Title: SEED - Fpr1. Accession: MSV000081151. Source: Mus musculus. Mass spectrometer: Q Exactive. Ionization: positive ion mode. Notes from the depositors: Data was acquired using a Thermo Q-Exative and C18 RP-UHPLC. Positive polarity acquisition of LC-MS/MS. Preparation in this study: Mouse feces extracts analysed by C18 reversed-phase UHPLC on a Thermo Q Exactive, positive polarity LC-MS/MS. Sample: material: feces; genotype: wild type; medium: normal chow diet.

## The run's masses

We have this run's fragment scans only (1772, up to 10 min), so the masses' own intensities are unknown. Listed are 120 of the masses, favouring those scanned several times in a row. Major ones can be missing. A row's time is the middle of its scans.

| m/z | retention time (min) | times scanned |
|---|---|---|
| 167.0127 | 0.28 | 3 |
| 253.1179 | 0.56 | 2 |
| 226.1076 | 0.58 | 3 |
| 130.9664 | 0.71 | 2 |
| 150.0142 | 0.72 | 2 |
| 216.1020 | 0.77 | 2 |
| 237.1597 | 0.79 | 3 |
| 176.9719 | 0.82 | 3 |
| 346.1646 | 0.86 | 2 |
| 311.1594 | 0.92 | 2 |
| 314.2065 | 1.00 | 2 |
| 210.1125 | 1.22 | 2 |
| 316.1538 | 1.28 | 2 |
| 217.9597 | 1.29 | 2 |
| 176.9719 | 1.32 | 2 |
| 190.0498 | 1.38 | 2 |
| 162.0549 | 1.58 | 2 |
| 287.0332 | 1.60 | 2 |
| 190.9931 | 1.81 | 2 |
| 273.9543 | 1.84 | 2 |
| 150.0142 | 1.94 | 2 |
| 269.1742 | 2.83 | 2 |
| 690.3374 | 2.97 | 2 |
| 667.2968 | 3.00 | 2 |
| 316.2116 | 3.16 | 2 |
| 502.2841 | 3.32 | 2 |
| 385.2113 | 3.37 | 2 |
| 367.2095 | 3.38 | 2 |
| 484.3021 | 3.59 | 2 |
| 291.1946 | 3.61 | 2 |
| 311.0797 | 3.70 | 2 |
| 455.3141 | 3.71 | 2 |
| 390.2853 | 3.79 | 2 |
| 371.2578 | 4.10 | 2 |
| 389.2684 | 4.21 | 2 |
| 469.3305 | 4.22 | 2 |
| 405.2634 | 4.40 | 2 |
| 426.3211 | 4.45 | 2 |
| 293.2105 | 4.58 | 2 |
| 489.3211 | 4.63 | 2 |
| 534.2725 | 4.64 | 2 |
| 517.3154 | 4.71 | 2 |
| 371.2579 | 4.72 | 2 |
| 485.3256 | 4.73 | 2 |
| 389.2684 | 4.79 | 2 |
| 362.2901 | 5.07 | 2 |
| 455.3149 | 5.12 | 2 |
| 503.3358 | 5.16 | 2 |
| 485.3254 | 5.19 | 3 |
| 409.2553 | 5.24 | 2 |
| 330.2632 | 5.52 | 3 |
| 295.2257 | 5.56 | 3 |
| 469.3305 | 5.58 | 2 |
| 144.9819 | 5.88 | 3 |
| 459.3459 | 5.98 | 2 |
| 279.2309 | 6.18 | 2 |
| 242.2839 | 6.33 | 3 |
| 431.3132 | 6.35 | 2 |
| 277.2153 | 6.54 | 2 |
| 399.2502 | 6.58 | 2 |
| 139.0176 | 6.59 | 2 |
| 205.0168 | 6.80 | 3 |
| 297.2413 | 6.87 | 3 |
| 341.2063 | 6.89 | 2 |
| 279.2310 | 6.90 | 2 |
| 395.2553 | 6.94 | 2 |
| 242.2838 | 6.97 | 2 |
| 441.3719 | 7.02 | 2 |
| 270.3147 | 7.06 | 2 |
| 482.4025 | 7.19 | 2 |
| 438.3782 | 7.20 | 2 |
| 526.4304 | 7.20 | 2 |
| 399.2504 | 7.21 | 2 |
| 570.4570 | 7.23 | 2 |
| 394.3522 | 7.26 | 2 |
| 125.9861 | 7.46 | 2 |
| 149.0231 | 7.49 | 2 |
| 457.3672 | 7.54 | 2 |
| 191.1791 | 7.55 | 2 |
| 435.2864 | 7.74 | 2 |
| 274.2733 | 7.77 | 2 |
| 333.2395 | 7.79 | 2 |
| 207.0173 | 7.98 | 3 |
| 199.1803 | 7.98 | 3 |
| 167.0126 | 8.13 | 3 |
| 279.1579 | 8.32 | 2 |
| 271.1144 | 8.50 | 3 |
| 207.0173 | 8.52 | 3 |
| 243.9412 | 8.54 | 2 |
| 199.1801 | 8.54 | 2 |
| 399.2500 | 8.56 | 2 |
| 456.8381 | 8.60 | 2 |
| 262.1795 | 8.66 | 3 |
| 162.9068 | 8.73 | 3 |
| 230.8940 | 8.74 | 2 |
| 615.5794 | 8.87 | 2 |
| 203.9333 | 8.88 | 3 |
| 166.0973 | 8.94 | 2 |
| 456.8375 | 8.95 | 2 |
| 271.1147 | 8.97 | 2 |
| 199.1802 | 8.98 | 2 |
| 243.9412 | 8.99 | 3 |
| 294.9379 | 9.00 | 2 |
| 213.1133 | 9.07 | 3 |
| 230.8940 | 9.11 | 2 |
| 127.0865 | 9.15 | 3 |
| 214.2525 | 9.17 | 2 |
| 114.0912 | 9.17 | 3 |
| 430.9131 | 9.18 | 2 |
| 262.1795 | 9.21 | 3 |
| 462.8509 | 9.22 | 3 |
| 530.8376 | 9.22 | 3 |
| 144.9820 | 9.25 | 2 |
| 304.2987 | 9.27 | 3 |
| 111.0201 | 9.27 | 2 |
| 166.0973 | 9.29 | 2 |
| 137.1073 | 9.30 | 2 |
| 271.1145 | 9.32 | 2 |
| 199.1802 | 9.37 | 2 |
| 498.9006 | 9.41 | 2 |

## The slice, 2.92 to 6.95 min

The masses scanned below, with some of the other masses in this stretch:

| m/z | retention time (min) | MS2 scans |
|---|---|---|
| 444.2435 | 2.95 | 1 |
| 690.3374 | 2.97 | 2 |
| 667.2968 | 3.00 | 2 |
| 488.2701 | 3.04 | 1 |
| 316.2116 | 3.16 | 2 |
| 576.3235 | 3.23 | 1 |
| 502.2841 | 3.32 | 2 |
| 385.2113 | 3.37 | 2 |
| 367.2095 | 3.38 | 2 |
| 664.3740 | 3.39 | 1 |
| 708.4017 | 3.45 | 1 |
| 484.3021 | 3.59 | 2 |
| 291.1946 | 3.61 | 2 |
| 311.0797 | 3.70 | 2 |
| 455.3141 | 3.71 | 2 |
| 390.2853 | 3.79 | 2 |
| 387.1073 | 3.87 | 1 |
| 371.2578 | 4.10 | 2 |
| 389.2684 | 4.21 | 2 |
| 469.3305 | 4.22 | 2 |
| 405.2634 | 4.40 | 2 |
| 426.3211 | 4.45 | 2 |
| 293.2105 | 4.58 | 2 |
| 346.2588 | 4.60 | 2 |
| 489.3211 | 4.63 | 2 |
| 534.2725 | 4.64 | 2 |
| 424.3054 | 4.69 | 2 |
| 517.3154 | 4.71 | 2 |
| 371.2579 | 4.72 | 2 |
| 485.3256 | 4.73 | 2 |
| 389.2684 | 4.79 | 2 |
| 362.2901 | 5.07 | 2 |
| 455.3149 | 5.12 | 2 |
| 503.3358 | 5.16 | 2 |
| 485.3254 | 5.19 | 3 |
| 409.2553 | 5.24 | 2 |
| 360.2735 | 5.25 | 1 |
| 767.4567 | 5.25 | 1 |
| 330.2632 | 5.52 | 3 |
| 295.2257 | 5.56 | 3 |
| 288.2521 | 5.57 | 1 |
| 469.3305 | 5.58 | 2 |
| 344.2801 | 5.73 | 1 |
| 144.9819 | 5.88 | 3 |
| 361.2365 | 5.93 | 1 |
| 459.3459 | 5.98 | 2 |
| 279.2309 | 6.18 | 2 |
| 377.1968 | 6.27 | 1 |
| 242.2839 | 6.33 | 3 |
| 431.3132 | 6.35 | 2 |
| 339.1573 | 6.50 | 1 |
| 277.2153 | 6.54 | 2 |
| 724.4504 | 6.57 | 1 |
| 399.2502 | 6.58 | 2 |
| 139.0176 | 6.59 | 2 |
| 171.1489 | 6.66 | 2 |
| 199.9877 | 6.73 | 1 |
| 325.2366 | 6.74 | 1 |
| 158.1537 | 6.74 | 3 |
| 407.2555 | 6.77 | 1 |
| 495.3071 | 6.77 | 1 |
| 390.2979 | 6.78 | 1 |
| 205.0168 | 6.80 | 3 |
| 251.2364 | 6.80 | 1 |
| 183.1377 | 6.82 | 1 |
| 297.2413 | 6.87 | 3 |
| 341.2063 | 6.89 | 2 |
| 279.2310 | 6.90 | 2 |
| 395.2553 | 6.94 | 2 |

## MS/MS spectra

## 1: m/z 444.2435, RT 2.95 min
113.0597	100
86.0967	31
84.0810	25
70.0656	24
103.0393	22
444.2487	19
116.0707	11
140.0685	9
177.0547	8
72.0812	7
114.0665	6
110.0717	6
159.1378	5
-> Small ions: 116.0707 C5H10NO2+, 113.0597 C6H9O2+, 103.0393 C4H7O3+, 86.0967 C5H12N+, 84.0810 C5H10N+, 72.0812 C4H10N+, 70.0656 C4H8N+. Formula: undetermined. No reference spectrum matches.

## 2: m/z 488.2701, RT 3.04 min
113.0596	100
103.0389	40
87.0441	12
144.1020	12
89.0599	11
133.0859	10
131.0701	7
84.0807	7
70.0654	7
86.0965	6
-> Candidate ion formulas, none certain: C20H42NO12+, score 0.84. If C20H42NO12+: fragment formulas: 133.0859 C6H13O3+, 131.0701 C6H11O3+, 113.0596 C6H9O2+, 103.0389 C4H7O3+, 89.0599 C4H9O2+, 87.0441 C4H7O2+. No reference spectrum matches.

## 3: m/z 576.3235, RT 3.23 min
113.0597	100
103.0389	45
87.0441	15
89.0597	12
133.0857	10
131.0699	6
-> C24H50NO14+; most likely C24H46O14 as [M+NH4]+. No structure assigned. This scan alone may not settle the call. (p = 0.76).
Peak formulas, by exact mass: 87.0441 C4H7O2+; 89.0597 C4H9O2+; 103.0389 C4H7O3+; 113.0597 C6H9O2+; 131.0699 C6H11O3+; 133.0857 C6H13O3+
Chance of each structure for C24H46O14 [M+NH4]+: COC(=O)CCOCCOCCOCCOCCOCCOCCOCCOCCOCCOCC(=O)O: 0.20; O=CCOCCOCCOCCOCCOCCOCCOCCOCCOCCOCCOCC(=O)O: 0.10; CC(=O)OCCOCCOCCOCCOCCOCCOCCOCCOCCOCCOCC(=O)O: 0.10; COC(=O)COCCOCCOCCOCCOCCOCCOCCOCCOCCOCC(=O)OC: 0.03; none of these: 0.57

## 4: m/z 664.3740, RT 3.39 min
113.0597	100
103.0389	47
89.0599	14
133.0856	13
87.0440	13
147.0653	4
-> C28H58NO16+; most likely C28H54O16 as [M+NH4]+. No structure assigned. This scan alone may not settle the call. (p = 0.91).
Peak formulas, by exact mass: 87.0440 C4H7O2+; 89.0599 C4H9O2+; 103.0389 C4H7O3+; 113.0597 C6H9O2+; 133.0856 C6H13O3+; 147.0653 C6H11O4+
Chance of each structure for C28H54O16 [M+NH4]+: COC(=O)CCOCCOCCOCCOCCOCCOCCOCCOCCOCCOCCOCCOCC(=O)O: 0.21; CC(=O)OCCOCCOCCOCCOCCOCCOCCOCCOCCOCCOCCOCCOCC(=O)O: 0.10; COC(=O)COCCOCCOCCOCCOCCOCCOCCOCCOCCOCCOCCOCC(=O)OC: 0.08; none of these: 0.61

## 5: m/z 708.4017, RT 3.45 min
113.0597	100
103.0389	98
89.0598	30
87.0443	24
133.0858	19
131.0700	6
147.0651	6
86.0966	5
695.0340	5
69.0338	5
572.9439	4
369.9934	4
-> C30H62NO17+; most likely C30H58O17 as [M+NH4]+. No structure assigned. This scan alone may not settle the call. (p = 0.84).
Peak formulas, by exact mass: 69.0338 C4H5O+; 87.0443 C4H7O2+; 89.0598 C4H9O2+; 103.0389 C4H7O3+; 113.0597 C6H9O2+; 131.0700 C6H11O3+; 133.0858 C6H13O3+; 147.0651 C6H11O4+
Chance of each structure for C30H58O17 [M+NH4]+: COC(=O)CCOCCOCCOCCOCCOCCOCCOCCOCCOCCOCCOCCOCCOCC(=O)O: 0.25; COC(=O)COCCOCCOCCOCCOCCOCCOCCOCCOCCOCCOCCOCCOCC(=O)OC: 0.07; CC(=O)OCCOCCOCCOCCOCCOCCOCCOCCOCCOCCOCCOCCOCCOCC(=O)O (in silico): 0.05; none of these: 0.63

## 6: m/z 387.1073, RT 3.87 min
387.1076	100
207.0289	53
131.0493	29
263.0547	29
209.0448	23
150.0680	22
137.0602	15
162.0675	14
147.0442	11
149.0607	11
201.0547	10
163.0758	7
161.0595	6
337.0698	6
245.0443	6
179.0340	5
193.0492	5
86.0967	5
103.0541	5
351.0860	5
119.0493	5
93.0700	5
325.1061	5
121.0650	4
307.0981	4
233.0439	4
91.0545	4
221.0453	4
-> C20H19O8+; most likely C20H18O8 as [M+H]+. No structure assigned. (p = 0.96).
Peak formulas, by exact mass: 91.0545 C7H7+; 93.0700 C7H9+; 103.0541 C8H7+; 119.0493 C8H7O+; 121.0650 C8H9O+; 131.0493 C9H7O+; 137.0602 C8H9O2+; 147.0442 C9H7O2+; 150.0680 C9H10O2+•; 161.0595 C10H9O2+; 162.0675 C10H10O2+•; 163.0758 C10H11O2+; 179.0340 C9H7O4+; 193.0492 C10H9O4+; 201.0547 C12H9O3+; 207.0289 C10H7O5+; 209.0448 C10H9O5+; 221.0453 C11H9O5+; 233.0439 C12H9O5+; 245.0443 C13H9O5+; 263.0547 C13H11O6+; 307.0981 C19H15O4+ (loss of CH4O4); 325.1061 C19H17O5+ (loss of CH2O3); 337.0698 C19H13O6+; 351.0860 C20H15O6+ (loss of 2 H2O); 387.1076 precursor
Chance of each structure for C20H18O8 [M+H]+: Cleomiscosin B, COc1cc(C2Oc3c(c(OC)cc4ccc(=O)oc34)OC2CO)ccc1O: 0.13; Cleomiscosin A, COc1cc(C2Oc3c(OC)cc4ccc(=O)oc4c3OC2CO)ccc1O: 0.12; none of these: 0.75

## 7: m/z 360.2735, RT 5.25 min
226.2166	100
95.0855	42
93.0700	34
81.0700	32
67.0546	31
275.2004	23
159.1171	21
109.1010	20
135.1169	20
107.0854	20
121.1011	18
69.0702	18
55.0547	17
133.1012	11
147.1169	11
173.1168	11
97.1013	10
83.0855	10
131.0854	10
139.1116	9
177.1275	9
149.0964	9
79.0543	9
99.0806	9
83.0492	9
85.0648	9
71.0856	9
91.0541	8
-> Best ion formula, uncertain: C19H38NO5+. (p = 0.80).
Peak formulas, by exact mass: 55.0547 C4H7+; 67.0546 C5H7+; 69.0702 C5H9+; 71.0856 C5H11+; 79.0543 C6H7+; 81.0700 C6H9+; 83.0492 C5H7O+; 83.0855 C6H11+; 85.0648 C5H9O+; 91.0541 C7H7+; 93.0700 C7H9+; 95.0855 C7H11+; 97.1013 C7H13+; 99.0806 C6H11O+; 107.0854 C8H11+; 109.1010 C8H13+; 121.1011 C9H13+; 131.0854 C10H11+; 133.1012 C10H13+; 135.1169 C10H15+; 139.1116 C9H15O+; 147.1169 C11H15+; 149.0964 C10H13O+; 159.1171 C12H15+; 173.1168 C9H17O3+; 177.1275 C12H17O+; 226.2166 C14H28NO+; 275.2004 C18H27O2+

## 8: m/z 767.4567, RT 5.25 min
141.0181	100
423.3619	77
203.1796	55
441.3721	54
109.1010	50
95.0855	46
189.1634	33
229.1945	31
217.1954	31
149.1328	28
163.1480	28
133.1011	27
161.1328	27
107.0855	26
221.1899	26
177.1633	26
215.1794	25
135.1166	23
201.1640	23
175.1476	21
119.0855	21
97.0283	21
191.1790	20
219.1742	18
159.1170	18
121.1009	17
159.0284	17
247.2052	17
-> Likely Soyasaponin IV, CC1(C)CC(O)C2(C)CCC3(C)C(=CCC4C5(C)CCC(OC6OC(C(=O)O)C(O)C(O)C6OC6OCC(O)C(O)C6O)C(C)(CO)C5CCC43C)C2C1 or a close isomer (C41H66O13, [M+H]+). (p = 0.89).
Peak formulas, by exact mass: 95.0855 C7H11+; 97.0283 C5H5O2+; 107.0855 C8H11+; 109.1010 C8H13+; 119.0855 C9H11+; 121.1009 C9H13+; 133.1011 C10H13+; 135.1166 C10H15+; 141.0181 C6H5O4+; 149.1328 C11H17+; 159.0284 C6H7O5+; 159.1170 C12H15+; 161.1328 C12H17+; 163.1480 C12H19+; 175.1476 C13H19+; 177.1633 C13H21+; 189.1634 C14H21+; 191.1790 C14H23+; 201.1640 C15H21+; 203.1796 C15H23+; 215.1794 C16H23+; 217.1954 C16H25+; 219.1742 C15H23O+; 221.1899 C15H25O+; 229.1945 C17H25+; 247.2052 C17H27O+; 423.3619 C30H47O+; 441.3721 C30H49O2+
Chance of each structure for C41H66O13 [M+H]+: Soyasaponin IV, CC1(C)CC(O)C2(C)CCC3(C)C(=CCC4C5(C)CCC(OC6OC(C(=O)O)C(O)C(O)C6OC6OCC(O)C(O)C6O)C(C)(CO)C5CCC43C)C2C1: 0.18; none of these: 0.82

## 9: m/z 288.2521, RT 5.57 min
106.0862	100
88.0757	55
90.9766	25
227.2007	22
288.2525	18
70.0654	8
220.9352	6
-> Putatively Lauryl diethanolamide (C16H33NO3, [M+H]+): CCCCCCCCCCCC(=O)N(CCO)CCO Chain, branch and double-bond positions are not determined.
Peak formulas, by exact mass: 70.0654 C4H8N+; 88.0757 C4H10NO+; 106.0862 C4H12NO2+; 227.2007 C14H27O2+ (loss of C2H7NO); 288.2525 precursor

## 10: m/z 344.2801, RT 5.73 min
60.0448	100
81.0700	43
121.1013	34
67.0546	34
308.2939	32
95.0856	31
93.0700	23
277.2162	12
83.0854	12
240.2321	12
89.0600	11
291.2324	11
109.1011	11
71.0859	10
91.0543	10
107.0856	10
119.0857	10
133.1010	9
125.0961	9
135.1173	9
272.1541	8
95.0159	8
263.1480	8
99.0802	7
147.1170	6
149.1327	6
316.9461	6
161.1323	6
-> Best ion formula, uncertain: C19H38NO4+. (p = 0.79).
Peak formulas, by exact mass: 60.0448 C2H6NO+; 67.0546 C5H7+; 71.0859 C5H11+; 81.0700 C6H9+; 83.0854 C6H11+; 91.0543 C7H7+; 93.0700 C7H9+; 95.0856 C7H11+; 99.0802 C6H11O+; 107.0856 C8H11+; 109.1011 C8H13+; 119.0857 C9H11+; 121.1013 C9H13+; 125.0961 C8H13O+; 133.1010 C10H13+; 135.1173 C10H15+; 147.1170 C11H15+; 149.1327 C11H17+; 161.1323 C12H17+; 240.2321 C15H30NO+; 277.2162 C18H29O2+; 291.2324 C19H31O2+ (loss of 2 H2O + NH3)

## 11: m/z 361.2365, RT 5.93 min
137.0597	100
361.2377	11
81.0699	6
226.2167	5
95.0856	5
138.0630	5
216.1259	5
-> Best ion formula, uncertain: C22H33O4+. (p = 0.82).
Peak formulas, by exact mass: 81.0699 C6H9+; 95.0856 C7H11+; 137.0597 C8H9O2+; 361.2377 precursor

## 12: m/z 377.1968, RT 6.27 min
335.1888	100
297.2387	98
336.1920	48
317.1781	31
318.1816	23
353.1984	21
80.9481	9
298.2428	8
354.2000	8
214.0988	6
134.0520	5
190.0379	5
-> Tentatively 2-(2-dodecoxyethoxy)ethyl hydrogen sulfate, CCCCCCCCCCCCOCCOCCOS(=O)(=O)O or a related isomer (C16H34O6S, [M+Na]+). This ion alone may not settle the call. (p = 0.61).
Peak formulas, by exact mass: 297.2387 C16H34NaO3+ (loss of SO3); 317.1781 C16H29O4S+; 335.1888 C16H31O5S+; 353.1984 C16H33O6S+ (loss of HNa)

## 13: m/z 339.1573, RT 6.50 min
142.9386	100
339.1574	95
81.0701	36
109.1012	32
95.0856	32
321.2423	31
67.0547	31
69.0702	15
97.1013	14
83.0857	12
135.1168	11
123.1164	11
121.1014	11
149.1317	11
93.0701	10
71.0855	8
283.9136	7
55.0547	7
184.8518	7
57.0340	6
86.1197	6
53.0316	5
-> Small ions: 149.1317 C11H17+, 135.1168 C10H15+, 123.1164 C9H15+, 121.1014 C9H13+, 109.1012 C8H13+, 97.1013 C7H13+, 95.0856 C7H11+, 93.0701 C7H9+, 83.0857 C6H11+, 81.0701 C6H9+, 71.0855 C5H11+, 69.0702 C5H9+, 67.0547 C5H7+, 57.0340 C3H5O+, 55.0547 C4H7+. Formula: undetermined. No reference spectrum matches.

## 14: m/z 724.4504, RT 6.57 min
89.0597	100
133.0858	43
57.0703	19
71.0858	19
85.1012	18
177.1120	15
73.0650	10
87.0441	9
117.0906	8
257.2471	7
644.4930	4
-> Tentatively CCCCCCCCCCCCOCCOCCOCCOCCOCCOCCOCCOCCOCCOCCOS(=O)(=O)O or a related isomer (C32H66O14S, [M+NH4]+). (p = 0.62).
Peak formulas, by exact mass: 57.0703 C4H9+; 71.0858 C5H11+; 73.0650 C4H9O+; 85.1012 C6H13+; 87.0441 C4H7O2+; 89.0597 C4H9O2+; 117.0906 C6H13O2+; 133.0858 C6H13O3+; 177.1120 C8H17O4+; 257.2471 C16H33O2+

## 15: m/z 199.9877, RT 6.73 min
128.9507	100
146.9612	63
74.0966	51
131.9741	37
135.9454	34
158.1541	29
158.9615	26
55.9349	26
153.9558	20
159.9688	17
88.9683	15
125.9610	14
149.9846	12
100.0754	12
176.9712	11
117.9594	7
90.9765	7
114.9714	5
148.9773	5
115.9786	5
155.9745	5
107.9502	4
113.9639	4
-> Likely inorganic or metal-containing ion. (p = 0.80)

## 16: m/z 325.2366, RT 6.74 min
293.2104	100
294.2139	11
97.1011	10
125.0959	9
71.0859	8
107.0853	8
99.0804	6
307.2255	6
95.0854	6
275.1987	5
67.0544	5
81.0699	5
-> Tentatively the lipid FA 18:3;O2 methyl ester (C19H32O4, [M+H]+). (p = 0.67).
Peak formulas, by exact mass: 67.0544 C5H7+; 71.0859 C5H11+; 81.0699 C6H9+; 95.0854 C7H11+; 97.1011 C7H13+; 99.0804 C6H11O+; 107.0853 C8H11+; 125.0959 C8H13O+; 293.2104 C18H29O3+ (loss of CH4O); 307.2255 C19H31O3+ (loss of H2O)

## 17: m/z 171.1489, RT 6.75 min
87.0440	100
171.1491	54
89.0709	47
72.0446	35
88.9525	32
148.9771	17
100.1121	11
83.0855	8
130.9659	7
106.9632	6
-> C9H19N2O+; most likely C9H18N2O as [M+H]+. No structure assigned. Some main peaks are unassigned, so the spectrum may be mixed.

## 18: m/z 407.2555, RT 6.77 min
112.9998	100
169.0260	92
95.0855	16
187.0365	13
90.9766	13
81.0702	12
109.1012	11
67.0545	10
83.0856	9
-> C20H40O6P+; most likely C20H39O6P as [M+H]+. No structure assigned. (p = 0.79).
Peak formulas, by exact mass: 67.0545 C5H7+; 81.0702 C6H9+; 83.0856 C6H11+; 95.0855 C7H11+; 109.1012 C8H13+; 112.9998 CH6O4P+; 169.0260 C4H10O5P+; 187.0365 C4H12O6P+
Chance of each structure: CCCCCCCCCCCCCCCC(=O)OCC1COP(=O)(OC)O1 as [M+H]+ (in silico): 0.16; CCCCCCCCCCCCCCCC(=O)OCC(O)COP(=O)(O)OC as [M+H-H2O]+: 0.09; none of these: 0.75

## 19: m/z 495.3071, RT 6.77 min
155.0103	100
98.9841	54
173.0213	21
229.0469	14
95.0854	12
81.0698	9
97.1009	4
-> C24H48O8P+; most likely C24H47O8P as [M+H]+. No structure assigned. (p = 0.99).
Peak formulas, by exact mass: 81.0698 C6H9+; 95.0854 C7H11+; 97.1009 C7H13+; 98.9841 H4O4P+; 155.0103 C3H8O5P+; 173.0213 C3H10O6P+; 229.0469 C6H14O7P+

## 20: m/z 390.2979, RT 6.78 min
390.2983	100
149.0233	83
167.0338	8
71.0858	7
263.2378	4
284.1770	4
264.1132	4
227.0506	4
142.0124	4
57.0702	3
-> Best ion formula, uncertain: C24H40NO3+. (p = 0.52). Likely class: Benzene and substituted derivatives.
Peak formulas, by exact mass: 57.0702 C4H9+; 71.0858 C5H11+; 149.0233 C8H5O3+; 263.2378 C18H31O+; 390.2983 precursor

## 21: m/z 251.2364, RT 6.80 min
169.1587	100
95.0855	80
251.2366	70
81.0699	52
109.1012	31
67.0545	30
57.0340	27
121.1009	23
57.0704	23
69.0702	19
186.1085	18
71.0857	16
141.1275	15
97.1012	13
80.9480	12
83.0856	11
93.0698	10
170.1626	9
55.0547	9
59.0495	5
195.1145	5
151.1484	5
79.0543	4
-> C17H31O+; most likely C17H30O as [M+H]+. No structure assigned. (p = 0.85). Likely class: Organooxygen compounds.
Peak formulas, by exact mass: 55.0547 C4H7+; 57.0340 C3H5O+; 57.0704 C4H9+; 59.0495 C3H7O+; 67.0545 C5H7+; 69.0702 C5H9+; 71.0857 C5H11+; 79.0543 C6H7+; 81.0699 C6H9+; 83.0856 C6H11+; 93.0698 C7H9+; 95.0855 C7H11+; 97.1012 C7H13+; 109.1012 C8H13+; 121.1009 C9H13+; 141.1275 C9H17O+; 151.1484 C11H19+; 169.1587 C11H21O+ (loss of C6H10); 251.2366 precursor
Chance of each structure for C17H30O [M+H]+: CCCCCCCCC(=O)C=CC1CCCCC1 (in silico): 0.11; none of these: 0.89

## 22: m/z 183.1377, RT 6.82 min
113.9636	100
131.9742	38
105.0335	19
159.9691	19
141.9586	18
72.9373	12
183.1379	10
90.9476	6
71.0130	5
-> C11H19O2+; most likely C11H18O2 as [M+H]+. No structure assigned. Some main peaks are unassigned, so the spectrum may be mixed.

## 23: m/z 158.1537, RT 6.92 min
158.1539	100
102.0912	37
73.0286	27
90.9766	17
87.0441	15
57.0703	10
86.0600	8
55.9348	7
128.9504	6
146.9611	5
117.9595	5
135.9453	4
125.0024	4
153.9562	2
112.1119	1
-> Best ion formula, uncertain: C9H20NO+.

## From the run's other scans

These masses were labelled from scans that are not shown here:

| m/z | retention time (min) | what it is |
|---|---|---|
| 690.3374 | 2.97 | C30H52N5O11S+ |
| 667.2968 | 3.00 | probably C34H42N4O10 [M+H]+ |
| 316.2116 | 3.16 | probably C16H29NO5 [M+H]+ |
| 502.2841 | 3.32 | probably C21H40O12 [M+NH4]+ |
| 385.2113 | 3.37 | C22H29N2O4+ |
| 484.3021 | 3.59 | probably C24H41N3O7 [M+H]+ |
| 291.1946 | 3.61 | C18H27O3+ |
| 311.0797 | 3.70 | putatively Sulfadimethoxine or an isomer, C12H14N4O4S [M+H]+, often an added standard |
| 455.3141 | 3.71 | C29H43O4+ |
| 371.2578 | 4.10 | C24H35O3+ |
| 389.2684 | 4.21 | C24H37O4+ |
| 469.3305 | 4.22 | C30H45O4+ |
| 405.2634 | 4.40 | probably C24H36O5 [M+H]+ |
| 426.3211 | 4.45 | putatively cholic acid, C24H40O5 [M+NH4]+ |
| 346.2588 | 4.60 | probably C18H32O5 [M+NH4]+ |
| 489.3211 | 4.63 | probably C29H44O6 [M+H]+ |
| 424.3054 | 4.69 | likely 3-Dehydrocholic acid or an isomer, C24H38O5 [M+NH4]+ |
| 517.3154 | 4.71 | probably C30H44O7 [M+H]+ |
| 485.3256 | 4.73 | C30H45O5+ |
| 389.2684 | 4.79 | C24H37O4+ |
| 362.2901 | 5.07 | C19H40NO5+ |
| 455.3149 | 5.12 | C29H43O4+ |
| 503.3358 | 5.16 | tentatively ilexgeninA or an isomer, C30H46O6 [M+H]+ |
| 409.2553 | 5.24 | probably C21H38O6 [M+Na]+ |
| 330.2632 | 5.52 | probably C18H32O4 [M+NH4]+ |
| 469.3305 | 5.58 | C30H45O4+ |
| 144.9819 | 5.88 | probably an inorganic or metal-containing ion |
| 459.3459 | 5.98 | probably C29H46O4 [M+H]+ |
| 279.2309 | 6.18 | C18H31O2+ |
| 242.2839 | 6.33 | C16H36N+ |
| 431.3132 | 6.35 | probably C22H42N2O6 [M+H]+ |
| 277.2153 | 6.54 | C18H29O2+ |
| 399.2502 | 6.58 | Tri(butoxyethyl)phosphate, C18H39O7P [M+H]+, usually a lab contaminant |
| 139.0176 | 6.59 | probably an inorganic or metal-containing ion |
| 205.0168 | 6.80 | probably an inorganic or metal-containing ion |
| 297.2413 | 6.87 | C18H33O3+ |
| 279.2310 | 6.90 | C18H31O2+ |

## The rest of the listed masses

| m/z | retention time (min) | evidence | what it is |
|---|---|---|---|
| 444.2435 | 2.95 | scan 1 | unknown |
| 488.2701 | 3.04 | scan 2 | unknown |
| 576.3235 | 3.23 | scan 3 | probably C24H46O14 [M+NH4]+ |
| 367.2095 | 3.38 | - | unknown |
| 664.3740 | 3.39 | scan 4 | probably C28H54O16 [M+NH4]+ |
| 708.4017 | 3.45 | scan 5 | probably C30H58O17 [M+NH4]+ |
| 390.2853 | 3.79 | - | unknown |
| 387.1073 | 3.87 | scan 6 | probably C20H18O8 [M+H]+ |
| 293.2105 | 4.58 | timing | probably [M+H-2H2O]+ of the molecule that gives 346.2588 (C18H32O5) |
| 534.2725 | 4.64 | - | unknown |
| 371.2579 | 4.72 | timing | probably [M+H-2H2O]+ of the molecule that gives 424.3054 (likely 3-Dehydrocholic acid or an isomer) |
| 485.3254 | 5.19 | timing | probably [M+H-H2O]+ of the molecule that gives 503.3358 (tentatively ilexgeninA or an isomer) |
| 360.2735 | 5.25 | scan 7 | tentatively C19H38NO5+ |
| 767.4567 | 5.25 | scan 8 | likely Soyasaponin IV or an isomer, C41H66O13 [M+H]+ |
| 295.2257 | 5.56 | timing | probably [M+H-H2O]+ of the molecule that gives 330.2632 (C18H32O4) |
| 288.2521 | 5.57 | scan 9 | putatively Lauryl diethanolamide or an isomer, C16H33NO3 [M+H]+, usually a lab contaminant |
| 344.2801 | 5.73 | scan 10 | tentatively C19H38NO4+ |
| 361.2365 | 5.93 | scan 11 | tentatively C22H33O4+ |
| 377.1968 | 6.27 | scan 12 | tentatively 2-(2-dodecoxyethoxy)ethyl hydrogen sulfate or an isomer, C16H34O6S [M+Na]+, usually a lab contaminant |
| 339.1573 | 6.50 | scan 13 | unknown |
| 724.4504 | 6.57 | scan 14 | tentatively CCCCCCCCCCCCOCCOCCOCCOCCOCCOCCOCCOCCOCCOCCOS(=O)(=O)O or an isomer, C32H66O14S [M+NH4]+, usually a lab contaminant |
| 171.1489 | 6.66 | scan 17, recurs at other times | probably C9H18N2O [M+H]+ (the spectrum may be mixed) (perhaps background, or a peak's tail) |
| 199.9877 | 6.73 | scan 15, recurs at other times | probably an inorganic or metal-containing ion (perhaps background, or a peak's tail) |
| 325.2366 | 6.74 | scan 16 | tentatively FA 18:3;O2 methyl ester, C19H32O4 [M+H]+ |
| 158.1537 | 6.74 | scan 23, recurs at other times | tentatively C9H20NO+ (perhaps background, or a peak's tail) |
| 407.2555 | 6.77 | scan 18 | probably C20H39O6P [M+H]+ |
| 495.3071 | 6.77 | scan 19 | probably C24H47O8P [M+H]+ |
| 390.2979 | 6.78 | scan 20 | tentatively C24H40NO3+ |
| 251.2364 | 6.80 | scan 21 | probably C17H30O [M+H]+ |
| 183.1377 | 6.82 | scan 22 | probably C11H18O2 [M+H]+ (the spectrum may be mixed) |
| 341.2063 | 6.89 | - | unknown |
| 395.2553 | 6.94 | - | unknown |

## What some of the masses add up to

- At 4.60 min, 2 masses probably come from one molecule, C18H32O5: 346.2588 [M+NH4]+ and 293.2105 [M+H-2H2O]+.
- At 4.69 min, 2 masses probably come from one molecule, likely 3-Dehydrocholic acid or an isomer (C24H38O5): 424.3054 [M+NH4]+ and 371.2579 [M+H-2H2O]+.
- At 5.16 min, 2 masses probably come from one molecule, tentatively ilexgeninA or an isomer (C30H46O6): 503.3358 [M+H]+ and 485.3254 [M+H-H2O]+.
- At 5.52 min, 2 masses probably come from one molecule, C18H32O4: 330.2632 [M+NH4]+ and 295.2257 [M+H-H2O]+.